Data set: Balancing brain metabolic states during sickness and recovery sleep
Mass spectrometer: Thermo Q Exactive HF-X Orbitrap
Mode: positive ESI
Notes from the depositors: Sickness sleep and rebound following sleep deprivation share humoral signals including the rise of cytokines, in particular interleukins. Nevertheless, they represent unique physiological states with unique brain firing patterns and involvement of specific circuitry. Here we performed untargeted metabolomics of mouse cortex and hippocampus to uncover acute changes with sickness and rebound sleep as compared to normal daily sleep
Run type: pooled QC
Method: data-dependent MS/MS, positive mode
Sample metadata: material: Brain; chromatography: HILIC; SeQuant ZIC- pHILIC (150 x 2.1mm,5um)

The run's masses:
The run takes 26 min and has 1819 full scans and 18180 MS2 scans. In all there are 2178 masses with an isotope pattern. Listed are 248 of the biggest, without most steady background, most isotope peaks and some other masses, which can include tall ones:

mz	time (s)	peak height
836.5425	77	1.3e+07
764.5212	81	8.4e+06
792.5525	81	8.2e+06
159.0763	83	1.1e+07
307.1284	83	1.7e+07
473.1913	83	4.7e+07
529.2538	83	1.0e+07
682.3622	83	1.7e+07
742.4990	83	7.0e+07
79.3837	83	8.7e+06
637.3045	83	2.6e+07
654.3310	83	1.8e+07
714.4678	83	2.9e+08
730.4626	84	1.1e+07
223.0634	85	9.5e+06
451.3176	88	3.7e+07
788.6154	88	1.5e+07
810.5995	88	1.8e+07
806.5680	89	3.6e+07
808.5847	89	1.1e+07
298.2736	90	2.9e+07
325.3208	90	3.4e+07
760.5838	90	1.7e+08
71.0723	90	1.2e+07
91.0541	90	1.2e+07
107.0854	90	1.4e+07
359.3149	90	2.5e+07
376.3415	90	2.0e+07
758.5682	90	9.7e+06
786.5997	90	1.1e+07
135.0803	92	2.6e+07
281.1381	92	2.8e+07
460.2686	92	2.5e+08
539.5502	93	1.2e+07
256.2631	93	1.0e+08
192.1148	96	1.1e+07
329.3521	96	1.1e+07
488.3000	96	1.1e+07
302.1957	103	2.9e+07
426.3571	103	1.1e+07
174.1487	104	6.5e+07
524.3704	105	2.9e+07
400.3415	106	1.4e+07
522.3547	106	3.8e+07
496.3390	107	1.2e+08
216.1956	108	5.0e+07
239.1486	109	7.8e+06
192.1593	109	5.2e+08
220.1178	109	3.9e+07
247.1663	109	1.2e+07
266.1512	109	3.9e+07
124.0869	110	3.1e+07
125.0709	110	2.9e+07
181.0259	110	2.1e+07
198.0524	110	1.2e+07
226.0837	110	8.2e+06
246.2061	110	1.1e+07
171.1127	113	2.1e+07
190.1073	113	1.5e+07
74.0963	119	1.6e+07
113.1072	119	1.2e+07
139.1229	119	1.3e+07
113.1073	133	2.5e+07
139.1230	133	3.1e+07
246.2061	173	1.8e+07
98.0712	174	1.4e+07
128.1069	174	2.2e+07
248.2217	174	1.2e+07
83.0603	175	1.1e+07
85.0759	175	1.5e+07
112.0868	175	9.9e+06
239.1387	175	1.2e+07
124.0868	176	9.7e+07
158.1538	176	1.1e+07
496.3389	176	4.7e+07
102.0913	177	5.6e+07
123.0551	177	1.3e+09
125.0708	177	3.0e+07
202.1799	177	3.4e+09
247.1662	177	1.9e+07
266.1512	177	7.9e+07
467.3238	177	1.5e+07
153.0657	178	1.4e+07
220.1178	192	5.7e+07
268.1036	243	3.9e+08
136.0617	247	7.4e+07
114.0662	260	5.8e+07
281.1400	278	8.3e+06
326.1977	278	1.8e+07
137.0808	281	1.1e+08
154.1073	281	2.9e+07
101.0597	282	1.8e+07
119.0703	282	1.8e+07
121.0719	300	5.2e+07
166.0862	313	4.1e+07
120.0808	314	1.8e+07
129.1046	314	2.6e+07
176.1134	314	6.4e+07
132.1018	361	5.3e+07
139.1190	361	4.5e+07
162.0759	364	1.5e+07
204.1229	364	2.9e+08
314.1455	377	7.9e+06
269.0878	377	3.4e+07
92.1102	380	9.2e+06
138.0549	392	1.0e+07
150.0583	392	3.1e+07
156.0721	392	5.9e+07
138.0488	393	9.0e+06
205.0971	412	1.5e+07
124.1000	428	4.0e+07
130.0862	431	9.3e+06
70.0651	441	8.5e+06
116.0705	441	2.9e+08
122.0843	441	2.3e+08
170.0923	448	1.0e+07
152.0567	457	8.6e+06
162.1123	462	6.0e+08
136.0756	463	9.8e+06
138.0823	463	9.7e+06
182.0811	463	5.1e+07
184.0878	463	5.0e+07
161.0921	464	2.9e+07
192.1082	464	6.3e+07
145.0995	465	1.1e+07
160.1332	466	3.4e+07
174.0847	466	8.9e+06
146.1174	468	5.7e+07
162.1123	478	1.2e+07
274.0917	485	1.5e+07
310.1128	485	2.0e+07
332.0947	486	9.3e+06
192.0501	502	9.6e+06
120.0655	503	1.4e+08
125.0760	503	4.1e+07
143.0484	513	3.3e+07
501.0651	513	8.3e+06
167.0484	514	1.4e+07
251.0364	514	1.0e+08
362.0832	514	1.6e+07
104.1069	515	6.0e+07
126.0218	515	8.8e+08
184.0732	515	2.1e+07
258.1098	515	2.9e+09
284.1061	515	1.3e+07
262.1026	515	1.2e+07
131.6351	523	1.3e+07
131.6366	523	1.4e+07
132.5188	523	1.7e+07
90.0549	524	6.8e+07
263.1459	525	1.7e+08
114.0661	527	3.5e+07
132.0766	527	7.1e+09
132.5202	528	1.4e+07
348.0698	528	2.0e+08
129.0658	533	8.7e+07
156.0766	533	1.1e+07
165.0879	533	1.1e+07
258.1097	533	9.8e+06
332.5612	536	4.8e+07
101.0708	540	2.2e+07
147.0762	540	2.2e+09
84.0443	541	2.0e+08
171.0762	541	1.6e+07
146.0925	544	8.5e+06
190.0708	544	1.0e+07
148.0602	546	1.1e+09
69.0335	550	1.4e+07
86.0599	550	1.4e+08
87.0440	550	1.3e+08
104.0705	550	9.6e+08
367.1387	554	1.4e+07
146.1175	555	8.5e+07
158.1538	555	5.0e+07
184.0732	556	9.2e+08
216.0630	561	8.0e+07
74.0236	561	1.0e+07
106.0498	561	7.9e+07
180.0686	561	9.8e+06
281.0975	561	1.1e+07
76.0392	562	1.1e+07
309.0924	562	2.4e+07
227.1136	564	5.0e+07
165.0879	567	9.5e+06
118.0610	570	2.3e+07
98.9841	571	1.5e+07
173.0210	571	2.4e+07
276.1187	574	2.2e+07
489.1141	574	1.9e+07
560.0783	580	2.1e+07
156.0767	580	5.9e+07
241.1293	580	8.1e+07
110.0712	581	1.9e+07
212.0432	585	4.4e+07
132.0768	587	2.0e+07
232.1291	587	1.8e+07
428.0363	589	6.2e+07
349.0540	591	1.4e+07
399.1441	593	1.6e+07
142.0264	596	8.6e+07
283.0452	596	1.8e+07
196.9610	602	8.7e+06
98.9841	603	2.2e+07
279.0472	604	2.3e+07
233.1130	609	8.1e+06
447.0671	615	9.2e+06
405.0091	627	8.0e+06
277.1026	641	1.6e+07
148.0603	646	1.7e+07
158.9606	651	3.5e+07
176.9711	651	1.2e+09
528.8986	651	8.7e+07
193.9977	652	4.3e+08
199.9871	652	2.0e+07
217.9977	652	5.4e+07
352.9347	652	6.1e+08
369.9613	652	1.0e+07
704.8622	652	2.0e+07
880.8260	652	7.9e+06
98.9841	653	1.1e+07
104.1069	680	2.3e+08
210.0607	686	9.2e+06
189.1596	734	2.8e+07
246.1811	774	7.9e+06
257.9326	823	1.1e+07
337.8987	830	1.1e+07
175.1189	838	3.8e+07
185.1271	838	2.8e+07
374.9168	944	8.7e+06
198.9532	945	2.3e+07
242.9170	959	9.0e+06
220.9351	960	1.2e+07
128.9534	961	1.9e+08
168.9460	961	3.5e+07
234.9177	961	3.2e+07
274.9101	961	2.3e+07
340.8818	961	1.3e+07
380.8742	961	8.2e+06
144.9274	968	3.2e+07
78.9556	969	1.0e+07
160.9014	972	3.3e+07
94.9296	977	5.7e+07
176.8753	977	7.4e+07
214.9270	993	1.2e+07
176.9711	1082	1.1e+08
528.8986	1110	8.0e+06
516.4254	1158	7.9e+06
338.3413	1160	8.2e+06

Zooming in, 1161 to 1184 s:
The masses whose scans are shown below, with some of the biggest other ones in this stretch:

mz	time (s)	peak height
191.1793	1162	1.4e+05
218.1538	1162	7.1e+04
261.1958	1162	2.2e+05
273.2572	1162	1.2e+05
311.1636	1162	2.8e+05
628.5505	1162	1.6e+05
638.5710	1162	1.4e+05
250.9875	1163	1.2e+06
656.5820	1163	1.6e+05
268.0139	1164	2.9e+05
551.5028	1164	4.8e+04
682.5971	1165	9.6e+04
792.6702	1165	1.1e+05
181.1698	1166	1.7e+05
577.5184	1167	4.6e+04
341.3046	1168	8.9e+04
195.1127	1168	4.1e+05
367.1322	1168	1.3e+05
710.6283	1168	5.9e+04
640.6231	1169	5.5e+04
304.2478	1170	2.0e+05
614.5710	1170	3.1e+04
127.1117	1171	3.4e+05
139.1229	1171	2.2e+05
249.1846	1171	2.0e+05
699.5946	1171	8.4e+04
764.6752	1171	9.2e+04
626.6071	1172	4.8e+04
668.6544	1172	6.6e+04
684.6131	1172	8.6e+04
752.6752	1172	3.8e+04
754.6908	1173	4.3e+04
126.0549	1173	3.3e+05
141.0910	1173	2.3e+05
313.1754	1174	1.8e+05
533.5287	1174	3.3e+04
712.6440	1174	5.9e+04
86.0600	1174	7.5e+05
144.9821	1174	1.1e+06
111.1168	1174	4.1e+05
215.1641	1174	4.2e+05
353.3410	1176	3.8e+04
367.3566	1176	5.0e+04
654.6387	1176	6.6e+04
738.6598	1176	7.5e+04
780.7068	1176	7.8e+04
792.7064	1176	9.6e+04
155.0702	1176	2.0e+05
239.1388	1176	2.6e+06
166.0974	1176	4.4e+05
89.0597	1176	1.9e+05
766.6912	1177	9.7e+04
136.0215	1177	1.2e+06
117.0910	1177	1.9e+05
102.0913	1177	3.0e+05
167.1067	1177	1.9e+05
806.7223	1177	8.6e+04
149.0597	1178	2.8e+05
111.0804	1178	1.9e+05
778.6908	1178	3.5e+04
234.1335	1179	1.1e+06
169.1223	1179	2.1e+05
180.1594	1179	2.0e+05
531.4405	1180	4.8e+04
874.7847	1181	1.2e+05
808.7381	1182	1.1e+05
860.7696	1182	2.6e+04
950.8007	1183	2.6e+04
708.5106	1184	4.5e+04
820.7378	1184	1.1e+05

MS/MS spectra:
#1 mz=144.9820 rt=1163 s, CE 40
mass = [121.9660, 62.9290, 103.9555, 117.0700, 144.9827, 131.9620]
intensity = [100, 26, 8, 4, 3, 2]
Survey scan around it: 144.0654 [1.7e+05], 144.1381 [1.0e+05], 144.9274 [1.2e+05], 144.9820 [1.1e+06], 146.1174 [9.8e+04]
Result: Reads as inorganic or metal-containing ion. (p = 0.80)

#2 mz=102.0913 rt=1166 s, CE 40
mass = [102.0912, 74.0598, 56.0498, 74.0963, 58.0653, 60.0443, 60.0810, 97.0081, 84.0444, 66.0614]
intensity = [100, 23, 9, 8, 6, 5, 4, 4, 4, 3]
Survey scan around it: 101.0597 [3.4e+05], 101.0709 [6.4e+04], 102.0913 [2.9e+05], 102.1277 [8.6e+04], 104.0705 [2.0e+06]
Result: The ion is C5H12NO+. (p = 1.00). Class: Carboxylic acids and derivatives.
Annotated peaks: 102.0912: precursor; 74.0963: C4H12N+ (CO lost); 74.0598: C3H8NO+ (C2H4 lost); 60.0810: C3H10N+ (C2H2O lost); 60.0443: C2H6NO+ (C3H6 lost); 58.0653: C3H8N+ (C2H4O lost); 56.0498: C3H6N+ (C2H6O lost)

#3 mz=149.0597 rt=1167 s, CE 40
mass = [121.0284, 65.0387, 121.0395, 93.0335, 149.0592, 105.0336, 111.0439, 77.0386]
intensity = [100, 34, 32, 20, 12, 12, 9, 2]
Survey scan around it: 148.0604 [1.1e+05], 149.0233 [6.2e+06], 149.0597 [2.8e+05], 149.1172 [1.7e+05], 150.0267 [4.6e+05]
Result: The ion is C9H9O2+. (p = 1.00).
Annotated peaks: 149.0592: precursor; 121.0284: C7H5O2+ (C2H4 lost); 111.0439: C6H7O2+ (C3H2 lost); 105.0336: C7H5O+ (C2H4O lost); 93.0335: C6H5O+ (C3H4O lost); 65.0387: C5H5+ (C4H4O2 lost)
Possible structures for C9H10O3 [M+H-H2O]+ (probability): 20% Ethyl salicylate, CCOC(=O)c1ccccc1O; 3% 2-Ethoxybenzoic acid, CCOc1ccccc1C(=O)O; 77% other

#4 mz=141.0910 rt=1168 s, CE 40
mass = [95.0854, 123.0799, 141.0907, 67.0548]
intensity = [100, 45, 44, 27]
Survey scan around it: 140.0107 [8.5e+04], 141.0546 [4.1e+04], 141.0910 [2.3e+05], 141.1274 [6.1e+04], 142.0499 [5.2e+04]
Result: Likely formula C8H12O2 ([M+H]+, ion C8H13O2+). (p = 0.99).
Annotated peaks: 141.0907: precursor; 123.0799: C8H11O+ (H2O lost); 95.0854: C7H11+ (CH2O2 lost); 67.0548: C5H7+ (C3H6O2 lost)

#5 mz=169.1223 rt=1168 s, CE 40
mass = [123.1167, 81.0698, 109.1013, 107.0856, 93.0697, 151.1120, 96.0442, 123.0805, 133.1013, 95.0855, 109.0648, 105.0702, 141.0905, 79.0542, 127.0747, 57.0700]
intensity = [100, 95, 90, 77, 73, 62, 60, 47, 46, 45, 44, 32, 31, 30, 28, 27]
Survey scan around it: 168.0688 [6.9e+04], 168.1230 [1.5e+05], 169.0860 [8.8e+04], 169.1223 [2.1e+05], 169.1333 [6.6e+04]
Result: Likely formula C10H16O2 ([M+H]+, ion C10H17O2+). (p = 0.93).
Annotated peaks: 151.1120: C10H15O+ (H2O lost); 141.0905: C8H13O2+ (C2H4 lost); 133.1013: C10H13+ (2 H2O lost); 127.0747: C7H11O2+ (C3H6 lost); 123.1167: C9H15+ (CH2O2 lost); 123.0805: C8H11O+ (C2H6O lost); 109.1013: C8H13+ (C2H4O2 lost); 109.0648: C7H9O+ (C3H8O lost); 107.0856: C8H11+ (C2H6O2 lost); 105.0702: C8H9+; 95.0855: C7H11+ (C3H6O2 lost); 93.0697: C7H9+ (C3H8O2 lost); 81.0698: C6H9+ (C4H8O2 lost); 79.0542: C6H7+ (C4H10O2 lost); 57.0700: C4H9+ (C6H8O2 lost)

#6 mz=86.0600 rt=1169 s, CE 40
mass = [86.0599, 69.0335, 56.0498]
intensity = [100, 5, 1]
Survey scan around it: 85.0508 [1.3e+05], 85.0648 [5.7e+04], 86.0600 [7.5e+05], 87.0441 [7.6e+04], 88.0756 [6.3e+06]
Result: Likely formula C4H7NO ([M+H]+, ion C4H8NO+). (p = 0.87).
Annotated peaks: 86.0599: precursor; 69.0335: C4H5O+ (NH3 lost); 56.0498: C3H6N+ (CH2O lost)
Possible structures (probability): 15% 2-Pyrrolidinone, OC1=NCCC1 as [M+H]+; 7% gamma-Aminobutyric acid, NCCCC(=O)O as [M+H-H2O]+; 78% other

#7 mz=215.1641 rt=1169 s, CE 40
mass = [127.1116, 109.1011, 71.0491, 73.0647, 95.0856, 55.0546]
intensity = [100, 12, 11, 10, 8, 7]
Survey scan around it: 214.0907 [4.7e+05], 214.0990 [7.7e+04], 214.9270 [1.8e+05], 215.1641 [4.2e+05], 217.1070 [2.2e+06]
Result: The ion is C12H23O3+. (p = 0.96).
Annotated peaks: 127.1116: C8H15O+ (C4H8O2 lost); 109.1011: C8H13+ (C4H10O3 lost); 95.0856: C7H11+ (C5H12O3 lost); 73.0647: C4H9O+ (C8H14O2 lost); 71.0491: C4H7O+ (C8H16O2 lost); 55.0546: C4H7+ (C8H16O3 lost)

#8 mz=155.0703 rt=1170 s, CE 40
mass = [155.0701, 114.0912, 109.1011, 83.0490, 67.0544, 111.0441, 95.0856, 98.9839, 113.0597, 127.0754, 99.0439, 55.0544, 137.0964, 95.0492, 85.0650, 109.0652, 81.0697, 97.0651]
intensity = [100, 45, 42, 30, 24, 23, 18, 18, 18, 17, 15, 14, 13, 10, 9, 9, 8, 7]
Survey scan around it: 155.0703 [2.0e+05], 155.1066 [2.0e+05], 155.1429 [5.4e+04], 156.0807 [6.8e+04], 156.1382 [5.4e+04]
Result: The ion is C8H11O3+. Possibly formed in the source. (p = 0.99) The spectrum may be mixed.
Annotated peaks: 155.0701: precursor; 127.0754: C7H11O2+ (CO lost); 113.0597: C6H9O2+ (C2H2O lost); 111.0441: C6H7O2+ (C2H4O lost); 109.0652: C7H9O+ (CH2O2 lost); 99.0439: C5H7O2+ (C3H4O lost); 97.0651: C6H9O+ (C2H2O2 lost); 95.0492: C6H7O+ (C2H4O2 lost); 85.0650: C5H9O+ (C3H2O2 lost); 83.0490: C5H7O+ (C3H4O2 lost); 81.0697: C6H9+ (C2H2O3 lost); 67.0544: C5H7+ (C3H4O3 lost); 55.0544: C4H7+ (C4H4O3 lost)

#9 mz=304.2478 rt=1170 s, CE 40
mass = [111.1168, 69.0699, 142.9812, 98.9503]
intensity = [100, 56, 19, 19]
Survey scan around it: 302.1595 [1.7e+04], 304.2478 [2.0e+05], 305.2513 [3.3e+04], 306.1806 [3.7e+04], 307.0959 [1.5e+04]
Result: [M+NH4]+ of C16H30O4; best candidate, uncertain: 2,2,4-Trimethyl-1,3-pentadienol diisobutyrate, CC(C)C(=O)OCC(C)(C)C(OC(=O)C(C)C)C(C)C. (p = 0.60).
Annotated peaks: 111.1168: C8H15+ (C8H19NO4 lost); 69.0699: C5H9+
Possible structures for C16H30O4 [M+NH4]+ (probability): 60% 2,2,4-Trimethyl-1,3-pentadienol diisobutyrate, CC(C)C(=O)OCC(C)(C)C(OC(=O)C(C)C)C(C)C; 4% 2,4,4-trimethylpentane-1,3-diyl bis(2-methylpropanoate), CC(C)C(=O)OCC(C)C(OC(=O)C(C)C)C(C)(C)C; 36% other

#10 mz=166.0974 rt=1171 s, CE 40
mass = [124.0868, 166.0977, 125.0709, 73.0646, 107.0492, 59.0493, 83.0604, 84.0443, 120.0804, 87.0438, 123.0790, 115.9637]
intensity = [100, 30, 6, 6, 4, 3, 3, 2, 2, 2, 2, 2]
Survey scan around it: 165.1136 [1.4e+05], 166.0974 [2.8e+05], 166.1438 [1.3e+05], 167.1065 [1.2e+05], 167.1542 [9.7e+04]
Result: Likely formula C8H11N3O ([M+H]+, ion C8H12N3O+). (p = 0.84) The spectrum may be mixed.
Annotated peaks: 166.0977: precursor; 125.0709: C6H9N2O+ (C2H3N lost); 124.0868: C6H10N3+ (C2H2O lost); 107.0492: C7H7O+ (CH5N3 lost); 73.0646: C4H9O+ (C4H3N3 lost)

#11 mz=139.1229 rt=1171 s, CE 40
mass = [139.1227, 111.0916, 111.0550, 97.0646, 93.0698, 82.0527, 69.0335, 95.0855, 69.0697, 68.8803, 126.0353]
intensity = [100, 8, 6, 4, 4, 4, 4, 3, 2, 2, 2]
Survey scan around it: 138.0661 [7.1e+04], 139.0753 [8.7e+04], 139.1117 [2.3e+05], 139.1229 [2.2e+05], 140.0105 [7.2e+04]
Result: Ion formula probably C8H15N2+. (p = 0.88) The spectrum may be mixed.
Annotated peaks: 139.1227: precursor; 111.0916: C6H11N2+ (C2H4 lost); 95.0855: C7H11+ (CH4N2 lost); 93.0698: C7H9+ (CH6N2 lost); 69.0697: C5H9+ (C3H6N2 lost)
Possible structures for C8H14N2 [M+H]+ (probability): 14% 8-methyl-2,4-diazabicyclo[3.3.1]non-2-ene, CC1CCC2CC1N=CN2; 86% other

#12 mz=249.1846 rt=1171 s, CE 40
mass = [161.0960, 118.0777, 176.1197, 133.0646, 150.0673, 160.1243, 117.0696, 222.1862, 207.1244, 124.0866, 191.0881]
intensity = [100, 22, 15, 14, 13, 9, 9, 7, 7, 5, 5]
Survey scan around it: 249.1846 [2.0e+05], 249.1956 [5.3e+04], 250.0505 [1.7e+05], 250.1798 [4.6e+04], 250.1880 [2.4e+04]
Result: The ion is C16H25O2+. (p = 0.98). Class: Organooxygen compounds.
Annotated peaks: 176.1197: C12H16O+•; 161.0960: C11H13O+ (C5H12O lost); 150.0673: C9H10O2+•; 133.0646: C9H9O+ (C7H16O lost); 118.0777: C9H10+•; 117.0696: C9H9+ (C7H16O2 lost)

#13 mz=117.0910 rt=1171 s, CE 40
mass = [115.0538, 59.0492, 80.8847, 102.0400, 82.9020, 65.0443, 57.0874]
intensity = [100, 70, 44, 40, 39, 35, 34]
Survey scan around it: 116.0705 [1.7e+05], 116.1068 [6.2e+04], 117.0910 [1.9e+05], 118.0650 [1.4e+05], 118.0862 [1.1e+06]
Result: The ion is C6H13O2+.

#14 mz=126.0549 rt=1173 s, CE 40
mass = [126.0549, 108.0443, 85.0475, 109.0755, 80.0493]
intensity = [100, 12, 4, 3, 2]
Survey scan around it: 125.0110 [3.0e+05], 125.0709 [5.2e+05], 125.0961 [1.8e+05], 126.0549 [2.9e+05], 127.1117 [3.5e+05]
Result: Likely formula C6H7NO2 ([M+H]+, ion C6H8NO2+). (p = 0.97).
Annotated peaks: 126.0549: precursor; 108.0443: C6H6NO+ (H2O lost); 80.0493: C5H6N+ (CH2O2 lost)

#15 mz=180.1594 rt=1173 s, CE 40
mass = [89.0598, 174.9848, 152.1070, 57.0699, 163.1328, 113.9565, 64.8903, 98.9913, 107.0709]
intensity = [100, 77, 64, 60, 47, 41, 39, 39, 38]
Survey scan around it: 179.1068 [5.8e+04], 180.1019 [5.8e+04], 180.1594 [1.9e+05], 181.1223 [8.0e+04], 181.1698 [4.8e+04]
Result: Ion formula probably C8H22NO3+.

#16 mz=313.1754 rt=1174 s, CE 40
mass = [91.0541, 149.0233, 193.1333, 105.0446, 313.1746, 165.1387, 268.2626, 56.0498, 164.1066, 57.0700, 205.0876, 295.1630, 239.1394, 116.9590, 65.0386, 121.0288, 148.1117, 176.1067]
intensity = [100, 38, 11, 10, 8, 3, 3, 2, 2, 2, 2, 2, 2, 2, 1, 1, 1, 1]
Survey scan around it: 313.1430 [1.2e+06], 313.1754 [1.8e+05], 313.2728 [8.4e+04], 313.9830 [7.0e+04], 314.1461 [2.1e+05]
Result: Candidate ion formulas, none certain: C15H25N2O5+ 0.95. Top candidate: [M+H]+ of C15H24N2O5. Under C15H25N2O5+: assigned ions: 193.1333 C11H17N2O+, 149.0233 C8H5O3+, 105.0446 C6H5N2+, 91.0541 C7H7+. The spectrum may be mixed.

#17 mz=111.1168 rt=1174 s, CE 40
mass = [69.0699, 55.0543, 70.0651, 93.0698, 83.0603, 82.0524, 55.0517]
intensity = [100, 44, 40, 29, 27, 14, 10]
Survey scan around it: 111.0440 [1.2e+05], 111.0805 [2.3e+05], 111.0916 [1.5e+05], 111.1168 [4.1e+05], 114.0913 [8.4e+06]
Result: Neutral losses: C3H6 to 69.0699, C4H8 to 55.0543. Low-mass fragments fit 69.0699 C5H9+, 55.0543 C4H7+. The spectrum may be mixed.

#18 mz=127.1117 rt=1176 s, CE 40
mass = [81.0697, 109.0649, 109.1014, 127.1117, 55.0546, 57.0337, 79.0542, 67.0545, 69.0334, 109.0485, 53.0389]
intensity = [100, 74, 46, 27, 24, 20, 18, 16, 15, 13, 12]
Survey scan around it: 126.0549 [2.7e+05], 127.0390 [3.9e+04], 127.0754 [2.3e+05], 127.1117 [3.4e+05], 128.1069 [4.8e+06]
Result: The ion is C8H15O+. (p = 1.00).
Annotated peaks: 127.1117: precursor; 109.1014: C8H13+ (H2O lost); 81.0697: C6H9+ (C2H6O lost); 79.0542: C6H7+; 69.0334: C4H5O+ (C4H10 lost); 67.0545: C5H7+ (C3H8O lost); 57.0337: C3H5O+ (C5H10 lost); 55.0546: C4H7+ (C4H8O lost); 53.0389: C4H5+ (C4H10O lost)

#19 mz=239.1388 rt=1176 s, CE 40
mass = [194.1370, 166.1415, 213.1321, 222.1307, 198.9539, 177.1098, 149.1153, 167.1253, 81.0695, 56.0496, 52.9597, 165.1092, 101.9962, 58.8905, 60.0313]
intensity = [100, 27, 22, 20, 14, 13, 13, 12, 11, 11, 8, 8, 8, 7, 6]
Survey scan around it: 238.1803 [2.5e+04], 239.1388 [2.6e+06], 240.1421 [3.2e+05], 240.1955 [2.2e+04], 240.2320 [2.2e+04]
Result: Low-mass fragments fit 81.0695 C6H9+, 56.0496 C3H6N+.

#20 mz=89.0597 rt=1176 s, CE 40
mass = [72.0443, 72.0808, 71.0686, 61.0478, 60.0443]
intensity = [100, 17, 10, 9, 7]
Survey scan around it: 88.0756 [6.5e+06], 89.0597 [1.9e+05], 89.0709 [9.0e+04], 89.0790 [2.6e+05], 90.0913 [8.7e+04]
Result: Ion formula probably C4H9O2+. Possibly formed in the source. The spectrum may be mixed.

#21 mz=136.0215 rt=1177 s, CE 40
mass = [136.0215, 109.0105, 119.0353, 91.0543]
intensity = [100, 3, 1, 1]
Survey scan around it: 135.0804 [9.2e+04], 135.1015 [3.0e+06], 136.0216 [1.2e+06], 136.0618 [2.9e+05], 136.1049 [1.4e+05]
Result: The ion is C7H6NS+. (p = 0.97).
Annotated peaks: 136.0215: precursor; 109.0105: C6H5S+ (HCN lost)

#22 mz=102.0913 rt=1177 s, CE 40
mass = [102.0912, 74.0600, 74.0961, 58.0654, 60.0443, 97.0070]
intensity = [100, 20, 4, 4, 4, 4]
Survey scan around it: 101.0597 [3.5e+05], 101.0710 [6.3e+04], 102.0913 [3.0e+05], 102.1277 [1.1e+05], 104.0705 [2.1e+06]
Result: The ion is C5H12NO+. (p = 1.00). Class: Carboxylic acids and derivatives.
Annotated peaks: 102.0912: precursor; 74.0961: C4H12N+ (CO lost); 74.0600: C3H8NO+ (C2H4 lost); 60.0443: C2H6NO+ (C3H6 lost); 58.0654: C3H8N+ (C2H4O lost)

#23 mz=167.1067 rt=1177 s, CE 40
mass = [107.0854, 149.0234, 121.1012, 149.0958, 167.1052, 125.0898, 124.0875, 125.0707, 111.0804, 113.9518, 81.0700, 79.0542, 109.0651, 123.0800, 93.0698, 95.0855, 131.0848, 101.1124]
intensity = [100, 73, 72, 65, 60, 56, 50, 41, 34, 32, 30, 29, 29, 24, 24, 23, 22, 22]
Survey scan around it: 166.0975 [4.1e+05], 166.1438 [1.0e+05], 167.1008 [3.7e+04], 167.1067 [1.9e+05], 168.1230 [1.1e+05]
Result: The ion is C10H15O2+. (p = 1.00).
Annotated peaks: 167.1052: precursor; 149.0958: C10H13O+ (H2O lost); 131.0848: C10H11+ (2 H2O lost); 123.0800: C8H11O+ (C2H4O lost); 121.1012: C9H13+ (CH2O2 lost); 111.0804: C7H11O+ (C3H4O lost); 109.0651: C7H9O+ (C3H6O lost); 107.0854: C8H11+ (C2H4O2 lost); 95.0855: C7H11+ (C3H4O2 lost); 93.0698: C7H9+ (C3H6O2 lost); 81.0700: C6H9+ (C4H6O2 lost); 79.0542: C6H7+ (C4H8O2 lost)
Possible structures for C10H14O2 [M+H]+ (probability): 28% Nepetalactone, CC1=COC(=O)C2C(C)CCC12; 16% Idramantone, O=C1C2CC3CC1CC(O)(C3)C2; 14% C=C(C)C1CC(=O)C2(C)OC2C1; 13% Oxocamphor, CC1(C)C2CCC1(C=O)C(=O)C2; 29% other

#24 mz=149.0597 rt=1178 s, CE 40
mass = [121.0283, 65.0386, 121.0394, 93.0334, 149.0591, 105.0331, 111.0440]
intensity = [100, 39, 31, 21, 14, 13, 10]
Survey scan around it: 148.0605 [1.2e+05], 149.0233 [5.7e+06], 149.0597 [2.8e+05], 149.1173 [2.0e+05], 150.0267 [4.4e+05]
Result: The ion is C9H9O2+. (p = 1.00).
Annotated peaks: 149.0591: precursor; 121.0283: C7H5O2+ (C2H4 lost); 111.0440: C6H7O2+ (C3H2 lost); 105.0331: C7H5O+ (C2H4O lost); 93.0334: C6H5O+ (C3H4O lost); 65.0386: C5H5+ (C4H4O2 lost)
Possible structures for C9H10O3 [M+H-H2O]+ (probability): 20% Ethyl salicylate, CCOC(=O)c1ccccc1O; 3% 2-Ethoxybenzoic acid, CCOc1ccccc1C(=O)O; 77% other

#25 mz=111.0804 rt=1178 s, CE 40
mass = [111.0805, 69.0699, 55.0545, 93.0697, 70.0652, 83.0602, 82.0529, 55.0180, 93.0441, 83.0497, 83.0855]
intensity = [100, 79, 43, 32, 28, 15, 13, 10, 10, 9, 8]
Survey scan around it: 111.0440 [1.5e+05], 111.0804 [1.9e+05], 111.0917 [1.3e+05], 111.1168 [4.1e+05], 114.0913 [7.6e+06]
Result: Neutral losses: H2O to 93.0697, C2H2O to 69.0699. Low-mass fragments fit 93.0697 C7H9+, 83.0855 C6H11+, 83.0602 C4H7N2+, 70.0652 C4H8N+, 69.0699 C5H9+, 55.0545 C4H7+, 55.0180 C3H3O+. The spectrum may be mixed.

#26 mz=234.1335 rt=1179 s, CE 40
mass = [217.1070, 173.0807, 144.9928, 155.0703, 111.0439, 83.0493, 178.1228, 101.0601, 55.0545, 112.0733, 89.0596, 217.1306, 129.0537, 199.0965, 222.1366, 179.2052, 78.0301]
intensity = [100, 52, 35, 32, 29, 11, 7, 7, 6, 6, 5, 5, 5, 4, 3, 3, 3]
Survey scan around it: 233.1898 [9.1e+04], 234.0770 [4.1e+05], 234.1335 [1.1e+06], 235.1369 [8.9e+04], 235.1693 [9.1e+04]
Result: The ion is C10H20NO5+. (p = 1.00).
Annotated peaks: 217.1070: C10H17O5+ (NH3 lost); 199.0965: C10H15O4+ (H2O + NH3 lost); 173.0807: C8H13O4+ (C2H7NO lost); 155.0703: C8H11O3+; 129.0537: C6H9O3+ (C4H11NO2 lost); 111.0439: C6H7O2+; 101.0601: C5H9O2+ (C5H11NO3 lost); 89.0596: C4H9O2+ (C6H11NO3 lost); 83.0493: C5H7O+ (C5H13NO4 lost); 55.0545: C4H7+ (C6H13NO5 lost)

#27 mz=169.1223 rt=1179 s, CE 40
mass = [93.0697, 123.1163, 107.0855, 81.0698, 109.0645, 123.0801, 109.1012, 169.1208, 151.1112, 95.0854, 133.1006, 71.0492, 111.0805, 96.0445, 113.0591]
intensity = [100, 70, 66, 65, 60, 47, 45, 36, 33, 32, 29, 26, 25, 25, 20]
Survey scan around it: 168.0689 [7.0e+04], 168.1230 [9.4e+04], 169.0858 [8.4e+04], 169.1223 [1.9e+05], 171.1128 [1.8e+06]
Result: Likely formula C10H16O2 ([M+H]+, ion C10H17O2+). (p = 0.98). Class: Lactones.
Annotated peaks: 169.1208: precursor; 151.1112: C10H15O+ (H2O lost); 133.1006: C10H13+ (2 H2O lost); 123.1163: C9H15+ (CH2O2 lost); 123.0801: C8H11O+ (C2H6O lost); 113.0591: C6H9O2+ (C4H8 lost); 111.0805: C7H11O+ (C3H6O lost); 109.1012: C8H13+ (C2H4O2 lost); 109.0645: C7H9O+ (C3H8O lost); 107.0855: C8H11+ (C2H6O2 lost); 95.0854: C7H11+ (C3H6O2 lost); 93.0697: C7H9+ (C3H8O2 lost); 81.0698: C6H9+ (C4H8O2 lost); 71.0492: C4H7O+ (C6H10O lost)

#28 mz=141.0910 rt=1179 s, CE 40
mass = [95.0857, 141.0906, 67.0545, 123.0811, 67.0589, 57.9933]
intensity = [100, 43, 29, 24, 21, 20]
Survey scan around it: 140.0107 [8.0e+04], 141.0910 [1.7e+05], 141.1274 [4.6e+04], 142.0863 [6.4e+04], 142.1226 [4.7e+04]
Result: Likely formula C8H12O2 ([M+H]+, ion C8H13O2+). (p = 0.72).
Annotated peaks: 141.0906: precursor; 123.0811: C8H11O+ (H2O lost); 95.0857: C7H11+ (CH2O2 lost); 67.0545: C5H7+ (C3H6O2 lost)

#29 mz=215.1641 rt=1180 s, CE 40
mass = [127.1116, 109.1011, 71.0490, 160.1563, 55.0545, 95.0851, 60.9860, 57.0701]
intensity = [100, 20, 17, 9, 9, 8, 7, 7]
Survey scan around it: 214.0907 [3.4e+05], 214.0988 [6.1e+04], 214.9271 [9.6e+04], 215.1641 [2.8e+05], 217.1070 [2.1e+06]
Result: The ion is C12H23O3+. (p = 0.96).
Annotated peaks: 127.1116: C8H15O+ (C4H8O2 lost); 109.1011: C8H13+ (C4H10O3 lost); 95.0851: C7H11+ (C5H12O3 lost); 71.0490: C4H7O+ (C8H16O2 lost); 57.0701: C4H9+ (C8H14O3 lost); 55.0545: C4H7+ (C8H16O3 lost)

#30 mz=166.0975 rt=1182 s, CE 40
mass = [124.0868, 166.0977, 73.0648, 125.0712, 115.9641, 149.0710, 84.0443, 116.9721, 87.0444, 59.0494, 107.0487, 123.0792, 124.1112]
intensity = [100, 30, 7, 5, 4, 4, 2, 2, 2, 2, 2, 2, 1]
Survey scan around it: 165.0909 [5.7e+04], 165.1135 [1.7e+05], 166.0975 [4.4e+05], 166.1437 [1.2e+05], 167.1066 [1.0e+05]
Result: The ion is C8H12N3O+. (p = 1.00). Class: Organonitrogen compounds.
Annotated peaks: 166.0977: precursor; 125.0712: C6H9N2O+ (C2H3N lost); 124.0868: C6H10N3+ (C2H2O lost); 73.0648: C4H9O+ (C4H3N3 lost)

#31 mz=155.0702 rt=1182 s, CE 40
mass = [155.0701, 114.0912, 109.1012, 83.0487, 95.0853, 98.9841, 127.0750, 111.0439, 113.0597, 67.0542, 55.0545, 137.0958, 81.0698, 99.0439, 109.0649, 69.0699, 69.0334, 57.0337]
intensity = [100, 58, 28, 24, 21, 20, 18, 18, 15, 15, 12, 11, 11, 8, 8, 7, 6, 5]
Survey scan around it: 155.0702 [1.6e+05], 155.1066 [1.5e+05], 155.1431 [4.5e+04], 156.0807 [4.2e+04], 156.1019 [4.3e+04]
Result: The ion is C8H11O3+. Possibly formed in the source. (p = 0.99) The spectrum may be mixed.
Annotated peaks: 155.0701: precursor; 127.0750: C7H11O2+ (CO lost); 113.0597: C6H9O2+ (C2H2O lost); 111.0439: C6H7O2+ (C2H4O lost); 109.0649: C7H9O+ (CH2O2 lost); 99.0439: C5H7O2+ (C3H4O lost); 83.0487: C5H7O+ (C3H4O2 lost); 81.0698: C6H9+ (C2H2O3 lost); 69.0699: C5H9+ (C3H2O3 lost); 69.0334: C4H5O+ (C4H6O2 lost); 67.0542: C5H7+ (C3H4O3 lost); 57.0337: C3H5O+ (C5H6O2 lost); 55.0545: C4H7+ (C4H4O3 lost)

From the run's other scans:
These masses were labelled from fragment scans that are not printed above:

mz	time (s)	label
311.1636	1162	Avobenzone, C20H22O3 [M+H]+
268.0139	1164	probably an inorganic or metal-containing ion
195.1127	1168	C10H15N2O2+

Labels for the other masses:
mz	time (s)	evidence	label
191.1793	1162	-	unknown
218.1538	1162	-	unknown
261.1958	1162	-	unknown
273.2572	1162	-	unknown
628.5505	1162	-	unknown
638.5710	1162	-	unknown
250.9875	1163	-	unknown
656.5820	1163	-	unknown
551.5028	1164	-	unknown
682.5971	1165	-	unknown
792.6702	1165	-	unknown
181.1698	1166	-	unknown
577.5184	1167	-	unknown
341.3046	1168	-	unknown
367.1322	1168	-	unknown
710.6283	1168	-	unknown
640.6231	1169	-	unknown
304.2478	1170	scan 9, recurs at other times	tentatively 2,2,4-Trimethyl-1,3-pentadienol diisobutyrate, C16H30O4 [M+NH4]+, usually a lab contaminant (perhaps background, or a peak's tail)
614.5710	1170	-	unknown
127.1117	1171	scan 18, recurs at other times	C8H15O+ (perhaps background, or a peak's tail)
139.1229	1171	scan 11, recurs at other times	tentatively C8H15N2+ (the spectrum may be mixed) (perhaps background, or a peak's tail)
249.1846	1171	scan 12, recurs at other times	C16H25O2+ (perhaps background, or a peak's tail)
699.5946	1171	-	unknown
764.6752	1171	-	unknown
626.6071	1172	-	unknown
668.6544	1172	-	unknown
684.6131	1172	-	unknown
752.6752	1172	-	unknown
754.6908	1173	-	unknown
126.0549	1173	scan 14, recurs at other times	probably C6H7NO2 [M+H]+ (perhaps background, or a peak's tail)
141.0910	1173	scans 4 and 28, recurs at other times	probably C8H12O2 [M+H]+ (perhaps background, or a peak's tail)
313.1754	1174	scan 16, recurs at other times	unknown (perhaps background, or a peak's tail)
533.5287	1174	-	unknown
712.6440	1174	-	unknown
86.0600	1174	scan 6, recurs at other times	probably C4H7NO [M+H]+ (perhaps background, or a peak's tail)
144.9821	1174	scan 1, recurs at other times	probably an inorganic or metal-containing ion (perhaps background, or a peak's tail)
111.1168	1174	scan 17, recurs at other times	unknown (perhaps background, or a peak's tail)
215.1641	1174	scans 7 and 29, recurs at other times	C12H23O3+ (perhaps background, or a peak's tail)
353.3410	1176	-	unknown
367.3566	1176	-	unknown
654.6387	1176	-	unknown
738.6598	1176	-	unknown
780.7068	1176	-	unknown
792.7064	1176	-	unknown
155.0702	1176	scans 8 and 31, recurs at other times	C8H11O3+ (the spectrum may be mixed) (perhaps background, or a peak's tail)
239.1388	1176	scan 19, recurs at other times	unknown (perhaps background, or a peak's tail)
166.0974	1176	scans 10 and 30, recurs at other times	probably C8H11N3O [M+H]+ (the spectrum may be mixed) (perhaps background, or a peak's tail)
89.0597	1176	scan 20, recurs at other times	tentatively C4H9O2+ (the spectrum may be mixed) (perhaps background, or a peak's tail)
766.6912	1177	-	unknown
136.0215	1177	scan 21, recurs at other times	C7H6NS+ (perhaps background, or a peak's tail)
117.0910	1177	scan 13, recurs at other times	probably C6H13O2+ (perhaps background, or a peak's tail)
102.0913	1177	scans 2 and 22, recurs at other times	C5H12NO+ (perhaps background, or a peak's tail)
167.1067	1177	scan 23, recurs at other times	C10H15O2+ (perhaps background, or a peak's tail)
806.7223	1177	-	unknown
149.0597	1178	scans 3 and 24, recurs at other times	C9H9O2+ (perhaps background, or a peak's tail)
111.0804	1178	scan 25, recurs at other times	unknown (perhaps background, or a peak's tail)
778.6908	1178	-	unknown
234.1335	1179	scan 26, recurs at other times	C10H20NO5+ (perhaps background, or a peak's tail)
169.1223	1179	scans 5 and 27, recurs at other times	probably C10H16O2 [M+H]+ (perhaps background, or a peak's tail)
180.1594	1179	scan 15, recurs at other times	tentatively C8H22NO3+ (perhaps background, or a peak's tail)
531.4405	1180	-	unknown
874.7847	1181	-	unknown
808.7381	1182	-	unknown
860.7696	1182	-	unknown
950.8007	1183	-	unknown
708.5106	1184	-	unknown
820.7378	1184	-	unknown